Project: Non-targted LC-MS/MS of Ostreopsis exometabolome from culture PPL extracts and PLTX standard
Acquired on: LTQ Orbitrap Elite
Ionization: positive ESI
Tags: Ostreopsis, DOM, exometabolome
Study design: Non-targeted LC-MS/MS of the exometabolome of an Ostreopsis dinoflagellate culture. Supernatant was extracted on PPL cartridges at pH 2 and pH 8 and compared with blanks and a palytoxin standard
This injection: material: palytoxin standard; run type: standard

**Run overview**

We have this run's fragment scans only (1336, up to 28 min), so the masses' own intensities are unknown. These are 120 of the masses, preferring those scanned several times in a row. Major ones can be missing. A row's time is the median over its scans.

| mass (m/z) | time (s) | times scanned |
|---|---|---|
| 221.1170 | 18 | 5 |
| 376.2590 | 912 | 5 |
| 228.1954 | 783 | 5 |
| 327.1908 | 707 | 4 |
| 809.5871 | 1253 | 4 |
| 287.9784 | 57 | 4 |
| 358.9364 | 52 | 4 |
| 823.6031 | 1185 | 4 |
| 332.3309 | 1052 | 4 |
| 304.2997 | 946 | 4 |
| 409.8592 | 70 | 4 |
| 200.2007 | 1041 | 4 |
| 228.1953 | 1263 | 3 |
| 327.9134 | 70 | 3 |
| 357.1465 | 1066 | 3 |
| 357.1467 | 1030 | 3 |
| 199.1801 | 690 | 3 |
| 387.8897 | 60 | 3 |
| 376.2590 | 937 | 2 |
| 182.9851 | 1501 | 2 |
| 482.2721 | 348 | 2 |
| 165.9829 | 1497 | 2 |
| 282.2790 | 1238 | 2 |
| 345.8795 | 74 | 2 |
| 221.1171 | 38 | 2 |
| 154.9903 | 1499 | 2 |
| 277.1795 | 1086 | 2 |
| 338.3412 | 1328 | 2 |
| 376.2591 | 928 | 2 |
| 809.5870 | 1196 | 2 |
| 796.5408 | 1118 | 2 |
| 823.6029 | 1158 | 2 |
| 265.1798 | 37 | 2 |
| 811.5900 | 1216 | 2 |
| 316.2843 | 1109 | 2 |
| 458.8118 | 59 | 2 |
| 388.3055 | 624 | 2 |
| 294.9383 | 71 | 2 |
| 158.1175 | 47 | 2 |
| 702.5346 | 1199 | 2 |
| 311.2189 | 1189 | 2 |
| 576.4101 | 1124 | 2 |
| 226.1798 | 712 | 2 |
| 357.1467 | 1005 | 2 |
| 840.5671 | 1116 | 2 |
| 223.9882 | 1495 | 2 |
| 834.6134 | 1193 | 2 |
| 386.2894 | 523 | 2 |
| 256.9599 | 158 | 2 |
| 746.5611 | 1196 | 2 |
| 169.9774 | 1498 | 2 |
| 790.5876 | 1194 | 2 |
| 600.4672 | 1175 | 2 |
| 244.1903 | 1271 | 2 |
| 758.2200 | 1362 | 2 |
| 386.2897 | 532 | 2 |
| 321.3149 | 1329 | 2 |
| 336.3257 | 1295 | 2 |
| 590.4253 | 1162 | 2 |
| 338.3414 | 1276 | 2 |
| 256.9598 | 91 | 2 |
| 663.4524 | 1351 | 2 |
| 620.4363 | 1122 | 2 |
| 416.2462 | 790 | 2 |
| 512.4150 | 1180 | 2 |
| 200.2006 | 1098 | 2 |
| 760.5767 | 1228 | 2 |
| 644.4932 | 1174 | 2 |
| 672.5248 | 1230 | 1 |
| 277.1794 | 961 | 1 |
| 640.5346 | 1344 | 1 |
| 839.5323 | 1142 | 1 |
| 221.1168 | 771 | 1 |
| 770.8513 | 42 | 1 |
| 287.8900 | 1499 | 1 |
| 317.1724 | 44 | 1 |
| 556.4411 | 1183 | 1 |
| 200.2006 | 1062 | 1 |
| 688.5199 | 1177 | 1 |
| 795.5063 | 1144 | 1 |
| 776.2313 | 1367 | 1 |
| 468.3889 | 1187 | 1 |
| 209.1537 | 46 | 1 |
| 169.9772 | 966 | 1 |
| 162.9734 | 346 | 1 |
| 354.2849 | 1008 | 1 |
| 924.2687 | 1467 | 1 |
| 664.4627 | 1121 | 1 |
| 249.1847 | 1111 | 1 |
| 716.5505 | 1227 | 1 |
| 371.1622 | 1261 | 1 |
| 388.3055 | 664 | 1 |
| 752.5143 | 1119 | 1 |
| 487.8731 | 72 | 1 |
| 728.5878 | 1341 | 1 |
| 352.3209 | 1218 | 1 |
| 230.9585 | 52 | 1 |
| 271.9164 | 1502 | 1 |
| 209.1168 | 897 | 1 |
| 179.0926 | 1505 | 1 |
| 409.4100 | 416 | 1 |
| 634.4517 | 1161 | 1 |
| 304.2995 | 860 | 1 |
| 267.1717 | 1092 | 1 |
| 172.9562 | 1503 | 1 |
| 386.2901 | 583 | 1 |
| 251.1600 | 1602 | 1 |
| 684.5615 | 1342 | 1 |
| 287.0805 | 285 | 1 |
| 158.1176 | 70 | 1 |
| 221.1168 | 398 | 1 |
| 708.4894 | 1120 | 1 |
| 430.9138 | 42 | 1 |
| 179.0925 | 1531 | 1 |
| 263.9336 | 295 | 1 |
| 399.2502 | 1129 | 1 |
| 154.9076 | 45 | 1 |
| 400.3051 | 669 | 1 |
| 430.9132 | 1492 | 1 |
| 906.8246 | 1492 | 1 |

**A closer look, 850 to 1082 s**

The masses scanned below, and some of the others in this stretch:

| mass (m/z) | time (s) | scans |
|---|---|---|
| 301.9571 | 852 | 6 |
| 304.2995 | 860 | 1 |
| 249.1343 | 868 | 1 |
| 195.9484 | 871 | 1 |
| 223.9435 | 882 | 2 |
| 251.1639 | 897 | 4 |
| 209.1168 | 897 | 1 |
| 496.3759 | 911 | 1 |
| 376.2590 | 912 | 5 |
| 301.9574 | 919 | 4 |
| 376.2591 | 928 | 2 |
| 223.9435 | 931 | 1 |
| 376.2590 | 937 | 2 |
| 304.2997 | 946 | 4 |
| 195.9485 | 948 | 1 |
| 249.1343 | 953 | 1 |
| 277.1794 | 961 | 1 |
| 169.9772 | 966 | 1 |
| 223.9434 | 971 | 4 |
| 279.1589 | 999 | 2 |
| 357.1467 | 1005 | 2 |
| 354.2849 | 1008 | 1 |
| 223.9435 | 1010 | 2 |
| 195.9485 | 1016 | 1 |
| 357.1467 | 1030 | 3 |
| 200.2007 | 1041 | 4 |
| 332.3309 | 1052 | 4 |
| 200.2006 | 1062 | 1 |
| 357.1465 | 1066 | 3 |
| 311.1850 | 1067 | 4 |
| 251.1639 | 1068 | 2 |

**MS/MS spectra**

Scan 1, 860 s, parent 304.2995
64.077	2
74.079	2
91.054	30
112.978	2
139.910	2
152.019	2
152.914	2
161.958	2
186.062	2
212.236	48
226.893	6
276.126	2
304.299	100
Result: Ion formula C21H38N+; adduct and structure open. Estimated probability 1.00.
Peak assignments: 91.054 = C7H7+; 212.236 = C14H30N+ (loss of C7H8); 304.299 = C21H38N+ precursor

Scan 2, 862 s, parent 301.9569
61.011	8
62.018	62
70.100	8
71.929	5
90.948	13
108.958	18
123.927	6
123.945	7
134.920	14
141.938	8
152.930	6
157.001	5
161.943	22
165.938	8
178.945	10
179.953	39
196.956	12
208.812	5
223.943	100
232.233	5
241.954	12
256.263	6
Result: Likely inorganic or metal-containing ion. Estimated probability 0.80.

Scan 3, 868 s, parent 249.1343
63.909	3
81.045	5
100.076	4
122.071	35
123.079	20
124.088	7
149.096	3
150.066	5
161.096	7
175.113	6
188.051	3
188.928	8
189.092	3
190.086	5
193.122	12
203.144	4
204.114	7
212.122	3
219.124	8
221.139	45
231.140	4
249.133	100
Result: Ion C12H17N4O2+, likely [M+H]+ of C12H16N4O2; structure open. Estimated probability 0.79.
Peak assignments: 81.045 = C4H5N2+ (loss of C8H12N2O2); 100.076 = C5H10NO+ (loss of C7H7N3O); 122.071 = C6H8N3+ (loss of C6H9NO2); 123.079 = C6H9N3+•; 149.096 = C10H13O+ (loss of C2H4N4O); 150.066 = C7H8N3O+ (loss of C5H9NO); 190.086 = C11H12NO2+ (loss of CH5N3); 219.124 = C11H15N4O+ (loss of CH2O); 249.133 = C12H17N4O2+ precursor
Chance of each structure for C12H16N4O2 [M+H]+: CC(=CC=CO)N(C=O)Cc1cnc(C)nc1N (in silico) 0.13; none of these 0.87

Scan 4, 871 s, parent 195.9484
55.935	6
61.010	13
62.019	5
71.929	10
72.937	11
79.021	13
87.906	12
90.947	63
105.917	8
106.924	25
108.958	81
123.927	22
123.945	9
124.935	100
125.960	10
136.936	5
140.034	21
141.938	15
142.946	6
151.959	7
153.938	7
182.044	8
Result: Likely inorganic or metal-containing ion. Estimated probability 0.80.

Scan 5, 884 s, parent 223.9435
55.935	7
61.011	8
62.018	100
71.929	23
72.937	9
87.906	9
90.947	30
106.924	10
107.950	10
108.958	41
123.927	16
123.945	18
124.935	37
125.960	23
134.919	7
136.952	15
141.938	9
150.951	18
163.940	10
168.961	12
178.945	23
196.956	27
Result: Likely inorganic or metal-containing ion. Estimated probability 0.80.

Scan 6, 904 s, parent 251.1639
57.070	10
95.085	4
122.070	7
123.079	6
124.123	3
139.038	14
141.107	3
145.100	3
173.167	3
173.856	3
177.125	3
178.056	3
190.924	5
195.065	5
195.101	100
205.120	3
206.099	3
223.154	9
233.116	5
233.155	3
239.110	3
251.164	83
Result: Ion C15H23O3+, likely [M+H]+ of C15H22O3; structure open. A better scan would help confirm this. Estimated probability 0.88.
Peak assignments: 57.070 = C4H9+ (loss of C11H14O3); 95.085 = C7H11+ (loss of C8H12O3); 123.079 = C8H11O+ (loss of C7H12O2); 139.038 = C7H7O3+ (loss of C8H16); 195.101 = C11H15O3+ (loss of C4H8); 251.164 = C15H23O3+ precursor

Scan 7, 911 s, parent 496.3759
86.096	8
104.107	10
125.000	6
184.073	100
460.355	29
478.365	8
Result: Ion C25H55NO6P+, likely [M+H]+ of C25H54NO6P; structure open. Estimated probability 0.95. Class: Glycerophospholipids.
Peak assignments: 86.096 = C5H12N+; 104.107 = C5H14NO+; 125.000 = C2H6O4P+; 184.073 = C5H15NO4P+; 460.355 = C25H51NO4P+ (loss of 2 H2O); 478.365 = C25H53NO5P+ (loss of H2O)

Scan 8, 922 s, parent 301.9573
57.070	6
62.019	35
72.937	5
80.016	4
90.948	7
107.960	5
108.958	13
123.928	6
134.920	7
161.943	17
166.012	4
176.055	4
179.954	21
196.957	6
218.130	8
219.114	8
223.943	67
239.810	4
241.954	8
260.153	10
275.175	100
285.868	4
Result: Likely inorganic or metal-containing ion. Estimated probability 0.80.

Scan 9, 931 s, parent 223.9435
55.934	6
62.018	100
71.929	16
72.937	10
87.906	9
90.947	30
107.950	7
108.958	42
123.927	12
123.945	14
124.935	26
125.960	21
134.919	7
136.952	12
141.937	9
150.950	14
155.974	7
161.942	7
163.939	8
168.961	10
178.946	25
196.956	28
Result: Likely inorganic or metal-containing ion. Estimated probability 0.80.

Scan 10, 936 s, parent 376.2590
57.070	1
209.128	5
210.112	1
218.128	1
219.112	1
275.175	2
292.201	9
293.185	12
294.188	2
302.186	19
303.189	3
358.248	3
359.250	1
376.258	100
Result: [M+H]+ of C21H33N3O3, probably CC(C)(C)C(=O)Nc1cc(NC(=O)C(C)(C)C)cc(NC(=O)C(C)(C)C)c1. Estimated probability 0.76. Class: Benzene and substituted derivatives.
Peak assignments: 57.070 = C4H9+ (piece *C(C)(C)C); 209.128 = C11H17N2O2+ (loss of C10H17NO); 275.175 = C16H23N2O2+ (piece *c1cc(NC(=O)C(C)(C)C)cc(NC(=O)C(C)(C)C)c1); 292.201 = C16H26N3O2+ (piece *Nc1cc(NC(=O)C(C)(C)C)cc(NC(=O)C(C)(C)C)c1); 293.185 = C16H25N2O3+ (loss of C5H9N); 302.186 = C17H24N3O2+ (loss of C4H10O); 358.248 = C21H32N3O2+ (loss of H2O); 376.258 = C21H34N3O3+ precursor
Chance of each structure for C21H33N3O3 [M+H]+: CC(C)(C)C(=O)Nc1cc(NC(=O)C(C)(C)C)cc(NC(=O)C(C)(C)C)c1 0.76; none of these 0.24

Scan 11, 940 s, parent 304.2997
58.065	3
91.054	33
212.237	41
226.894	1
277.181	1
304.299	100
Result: Ion formula C21H38N+; adduct and structure open. Estimated probability 1.00. Class: Benzene and substituted derivatives.
Peak assignments: 58.065 = C3H8N+; 91.054 = C7H7+; 212.237 = C14H30N+ (loss of C7H8); 304.299 = C21H38N+ precursor

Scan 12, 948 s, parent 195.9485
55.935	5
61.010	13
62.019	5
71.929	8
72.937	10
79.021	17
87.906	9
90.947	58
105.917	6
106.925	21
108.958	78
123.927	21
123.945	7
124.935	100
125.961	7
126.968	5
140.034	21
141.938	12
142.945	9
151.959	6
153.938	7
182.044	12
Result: Likely inorganic or metal-containing ion. Estimated probability 0.80.

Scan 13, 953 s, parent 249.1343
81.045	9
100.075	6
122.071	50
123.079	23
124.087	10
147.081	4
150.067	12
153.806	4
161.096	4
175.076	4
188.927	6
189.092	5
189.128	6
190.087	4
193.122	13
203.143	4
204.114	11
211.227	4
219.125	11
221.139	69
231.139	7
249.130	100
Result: Precursor loses CO to 221.139. Candidate ion formulas, none certain: C12H17N4O2+ 0.76. If C12H17N4O2+: assigned product ions: 147.081 C10H11O+, 124.087 C6H10N3+, 122.071 C6H8N3+, 100.075 C5H10NO+, 81.045 C4H5N2+. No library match.

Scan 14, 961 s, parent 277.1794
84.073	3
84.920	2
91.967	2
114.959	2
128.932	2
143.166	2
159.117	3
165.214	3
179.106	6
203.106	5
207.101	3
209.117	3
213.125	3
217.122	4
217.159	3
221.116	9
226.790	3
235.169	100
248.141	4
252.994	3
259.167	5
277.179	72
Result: Ion C17H25O3+, likely [M+H]+ of C17H24O3; structure open. Estimated probability 0.70.
Peak assignments: 179.106 = C11H15O2+ (loss of C6H10O); 203.106 = C13H15O2+ (loss of C4H10O); 217.122 = C14H17O2+ (loss of C3H8O); 221.116 = C13H17O3+ (loss of C4H8); 235.169 = C15H23O2+ (loss of C2H2O); 277.179 = C17H25O3+ precursor
Chance of each structure for C17H24O3 [M+H]+: (3,6-ditert-butyl-2-formylphenyl) acetate, CC(=O)Oc1c(C(C)(C)C)ccc(C(C)(C)C)c1C=O 0.09; (2,6-ditert-butyl-4-formylphenyl) acetate, CC(=O)Oc1c(C(C)(C)C)cc(C=O)cc1C(C)(C)C 0.04; CC(=O)OC=C1C=C(C(C)(C)C)C(=O)C(C(C)(C)C)=C1 0.03; none of these 0.84

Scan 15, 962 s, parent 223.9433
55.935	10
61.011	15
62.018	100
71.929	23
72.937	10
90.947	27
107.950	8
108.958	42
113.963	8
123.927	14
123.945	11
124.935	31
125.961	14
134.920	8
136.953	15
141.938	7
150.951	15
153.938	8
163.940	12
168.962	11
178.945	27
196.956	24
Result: Likely inorganic or metal-containing ion. Estimated probability 0.80.

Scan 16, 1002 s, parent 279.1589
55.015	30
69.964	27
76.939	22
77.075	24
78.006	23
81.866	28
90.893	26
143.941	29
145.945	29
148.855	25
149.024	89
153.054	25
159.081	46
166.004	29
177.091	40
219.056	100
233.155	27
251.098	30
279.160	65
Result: Ion formula C16H23O4+; adduct and structure open.

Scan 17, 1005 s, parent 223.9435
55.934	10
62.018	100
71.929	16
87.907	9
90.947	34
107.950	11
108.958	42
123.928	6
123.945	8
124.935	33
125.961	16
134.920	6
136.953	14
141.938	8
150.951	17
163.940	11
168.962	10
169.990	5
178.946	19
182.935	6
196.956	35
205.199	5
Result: Likely inorganic or metal-containing ion. Estimated probability 0.80.

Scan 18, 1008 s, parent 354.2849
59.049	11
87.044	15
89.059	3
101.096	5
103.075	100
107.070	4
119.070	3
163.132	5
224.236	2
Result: Ion C17H40NO6+, likely [M+NH4]+ of C17H36O6; structure open. Estimated probability 0.93. Class: Organooxygen compounds.
Peak assignments: 59.049 = C3H7O+; 87.044 = C4H7O2+; 101.096 = C6H13O+; 103.075 = C5H11O2+; 163.132 = C8H19O3+ (loss of C9H21NO3)
Chance of each structure for C17H36O6 [M+NH4]+: CCCCOCCOCCOCOCCOCCOCCCC 0.42; none of these 0.58

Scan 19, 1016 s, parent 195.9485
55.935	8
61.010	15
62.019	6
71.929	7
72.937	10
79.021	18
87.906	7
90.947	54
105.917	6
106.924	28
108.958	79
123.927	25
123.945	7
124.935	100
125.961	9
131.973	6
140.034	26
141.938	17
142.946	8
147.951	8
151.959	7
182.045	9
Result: Likely inorganic or metal-containing ion. Estimated probability 0.80.

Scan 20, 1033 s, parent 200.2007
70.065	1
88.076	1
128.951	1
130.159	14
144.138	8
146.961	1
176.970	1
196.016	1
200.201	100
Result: Ion C12H26NO+, likely [M+H]+ of C12H25NO; structure open. Estimated probability 0.98.
Peak assignments: 70.065 = C4H8N+ (loss of C8H18O); 88.076 = C4H10NO+ (loss of C8H16); 130.159 = C8H20N+ (loss of C4H6O); 144.138 = C8H18NO+ (loss of C4H8); 200.201 = C12H26NO+ precursor
Chance of each structure for C12H25NO [M+H]+: N,N-dibutylbutanamide, CCCCN(CCCC)C(=O)CCC 0.28; N,N-dibutyl-2-methylpropanamide, CCCCN(CCCC)C(=O)C(C)C 0.14; none of these 0.58

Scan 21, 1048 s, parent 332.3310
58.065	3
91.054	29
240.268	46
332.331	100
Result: [M]+ of C23H42N: Benzyl-dimethyl-tetradecylammonium, CCCCCCCCCCCCCC[N+](C)(C)Cc1ccccc1, or an isomer much like it. Estimated probability 0.97. Class: Benzene and substituted derivatives.
Peak assignments: 58.065 = C3H8N+; 91.054 = C7H7+; 240.268 = C16H34N+ (loss of C7H8); 332.331 = C23H42N+ precursor

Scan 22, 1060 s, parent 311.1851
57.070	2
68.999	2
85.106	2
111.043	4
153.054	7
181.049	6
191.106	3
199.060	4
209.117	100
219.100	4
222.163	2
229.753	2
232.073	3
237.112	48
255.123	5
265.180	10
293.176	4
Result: Ion formula probably C17H27O5+. Estimated probability 0.83.
Peak assignments: 153.054 = C8H9O3+ (loss of C9H18O2); 181.049 = C9H9O4+ (loss of C8H18O); 209.117 = C12H17O3+ (loss of C5H10O2); 237.112 = C13H17O4+ (loss of C4H10O); 255.123 = C13H19O5+ (loss of C4H8); 265.180 = C16H25O3+ (loss of CH2O2)

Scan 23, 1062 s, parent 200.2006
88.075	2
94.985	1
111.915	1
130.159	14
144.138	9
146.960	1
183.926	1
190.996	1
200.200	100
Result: Ion C12H26NO+, likely [M+H]+ of C12H25NO; structure open. Estimated probability 0.98.
Peak assignments: 88.075 = C4H10NO+ (loss of C8H16); 130.159 = C8H20N+ (loss of C4H6O); 144.138 = C8H18NO+ (loss of C4H8); 200.200 = C12H26NO+ precursor
Chance of each structure for C12H25NO [M+H]+: N,N-dibutylbutanamide, CCCCN(CCCC)C(=O)CCC 0.28; N,N-dibutyl-2-methylpropanamide, CCCCN(CCCC)C(=O)C(C)C 0.14; none of these 0.58

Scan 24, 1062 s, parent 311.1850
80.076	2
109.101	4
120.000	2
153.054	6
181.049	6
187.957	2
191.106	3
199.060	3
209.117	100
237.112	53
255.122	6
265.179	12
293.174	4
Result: Ion formula probably C17H27O5+. Estimated probability 0.83.
Peak assignments: 153.054 = C8H9O3+ (loss of C9H18O2); 181.049 = C9H9O4+ (loss of C8H18O); 209.117 = C12H17O3+ (loss of C5H10O2); 237.112 = C13H17O4+ (loss of C4H10O); 255.122 = C13H19O5+ (loss of C4H8); 265.179 = C16H25O3+ (loss of CH2O2); 293.174 = C17H25O4+ (loss of H2O)

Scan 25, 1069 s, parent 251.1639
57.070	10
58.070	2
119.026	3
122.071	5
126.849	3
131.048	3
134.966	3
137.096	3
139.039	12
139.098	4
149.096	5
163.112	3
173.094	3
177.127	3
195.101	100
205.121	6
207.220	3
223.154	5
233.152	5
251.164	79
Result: Ion formula C15H23O3+; adduct and structure open. Estimated probability 1.00. Class: Benzene and substituted derivatives.
Peak assignments: 57.070 = C4H9+ (loss of C11H14O3); 139.039 = C7H7O3+ (loss of C8H16); 149.096 = C10H13O+ (loss of C5H10O2); 195.101 = C11H15O3+ (loss of C4H8); 205.121 = C13H17O2+ (loss of C2H6O); 233.152 = C15H21O2+ (loss of H2O); 251.164 = C15H23O3+ precursor

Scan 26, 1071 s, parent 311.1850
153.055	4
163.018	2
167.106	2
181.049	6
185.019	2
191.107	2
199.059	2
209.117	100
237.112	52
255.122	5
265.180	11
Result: Ion formula probably C17H27O5+. Estimated probability 0.83.
Peak assignments: 153.055 = C8H9O3+ (loss of C9H18O2); 181.049 = C9H9O4+ (loss of C8H18O); 209.117 = C12H17O3+ (loss of C5H10O2); 237.112 = C13H17O4+ (loss of C4H10O); 255.122 = C13H19O5+ (loss of C4H8)

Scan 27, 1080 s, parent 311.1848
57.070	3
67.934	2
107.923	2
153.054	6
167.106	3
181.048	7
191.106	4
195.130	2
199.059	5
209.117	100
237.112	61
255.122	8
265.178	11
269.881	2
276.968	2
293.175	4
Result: Ion C17H27O5+, likely [M+H]+ of C17H26O5; structure open. Estimated probability 0.82.
Peak assignments: 153.054 = C8H9O3+ (loss of C9H18O2); 181.048 = C9H9O4+ (loss of C8H18O); 199.059 = C9H11O5+ (loss of C8H16); 209.117 = C12H17O3+ (loss of C5H10O2); 237.112 = C13H17O4+ (loss of C4H10O); 255.122 = C13H19O5+ (loss of C4H8); 265.178 = C16H25O3+ (loss of CH2O2); 293.175 = C17H25O4+ (loss of H2O)

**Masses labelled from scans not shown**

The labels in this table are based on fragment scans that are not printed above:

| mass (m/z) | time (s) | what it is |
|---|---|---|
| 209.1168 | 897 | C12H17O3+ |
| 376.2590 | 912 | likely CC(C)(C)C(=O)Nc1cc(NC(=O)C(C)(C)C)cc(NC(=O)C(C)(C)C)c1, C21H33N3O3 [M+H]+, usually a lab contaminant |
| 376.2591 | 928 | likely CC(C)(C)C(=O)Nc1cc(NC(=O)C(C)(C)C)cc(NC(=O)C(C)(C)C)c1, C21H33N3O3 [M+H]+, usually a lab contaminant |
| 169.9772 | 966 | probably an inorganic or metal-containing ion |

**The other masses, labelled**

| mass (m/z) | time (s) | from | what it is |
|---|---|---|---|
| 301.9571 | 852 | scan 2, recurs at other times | probably an inorganic or metal-containing ion (perhaps background, or a peak's tail) |
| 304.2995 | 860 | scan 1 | C21H38N+ |
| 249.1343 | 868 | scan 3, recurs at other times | probably C12H16N4O2 [M+H]+ (perhaps background, or a peak's tail) |
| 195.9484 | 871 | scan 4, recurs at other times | probably an inorganic or metal-containing ion (perhaps background, or a peak's tail) |
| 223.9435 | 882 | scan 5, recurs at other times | probably an inorganic or metal-containing ion (perhaps background, or a peak's tail) |
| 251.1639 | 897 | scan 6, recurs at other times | probably C15H22O3 [M+H]+ (perhaps background, or a peak's tail) |
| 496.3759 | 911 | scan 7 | probably C25H54NO6P [M+H]+ |
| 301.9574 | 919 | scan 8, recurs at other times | probably an inorganic or metal-containing ion (perhaps background, or a peak's tail) |
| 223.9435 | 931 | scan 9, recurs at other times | probably an inorganic or metal-containing ion (perhaps background, or a peak's tail) |
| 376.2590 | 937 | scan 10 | likely CC(C)(C)C(=O)Nc1cc(NC(=O)C(C)(C)C)cc(NC(=O)C(C)(C)C)c1, C21H33N3O3 [M+H]+, usually a lab contaminant |
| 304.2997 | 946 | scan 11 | C21H38N+ |
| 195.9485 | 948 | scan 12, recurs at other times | probably an inorganic or metal-containing ion (perhaps background, or a peak's tail) |
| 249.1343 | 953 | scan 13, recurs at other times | unlabelled (perhaps background, or a peak's tail) |
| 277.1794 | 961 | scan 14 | probably C17H24O3 [M+H]+ |
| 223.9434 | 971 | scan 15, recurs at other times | probably an inorganic or metal-containing ion (perhaps background, or a peak's tail) |
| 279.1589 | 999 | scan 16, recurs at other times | probably C16H23O4+ (perhaps background, or a peak's tail) |
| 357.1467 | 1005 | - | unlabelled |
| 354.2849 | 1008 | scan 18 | probably C17H36O6 [M+NH4]+ |
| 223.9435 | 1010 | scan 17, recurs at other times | probably an inorganic or metal-containing ion (perhaps background, or a peak's tail) |
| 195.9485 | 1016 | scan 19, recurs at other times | probably an inorganic or metal-containing ion (perhaps background, or a peak's tail) |
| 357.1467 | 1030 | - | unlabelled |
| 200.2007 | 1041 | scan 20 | probably C12H25NO [M+H]+ |
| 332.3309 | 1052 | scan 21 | Benzyl-dimethyl-tetradecylammonium or an isomer, C23H42N [M]+, usually a lab contaminant |
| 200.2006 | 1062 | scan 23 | probably C12H25NO [M+H]+ |
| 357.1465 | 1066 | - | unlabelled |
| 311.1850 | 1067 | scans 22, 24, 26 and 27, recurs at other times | probably C17H26O5 [M+H]+ (perhaps background, or a peak's tail) |
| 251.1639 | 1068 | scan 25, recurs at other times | C15H23O3+ (perhaps background, or a peak's tail) |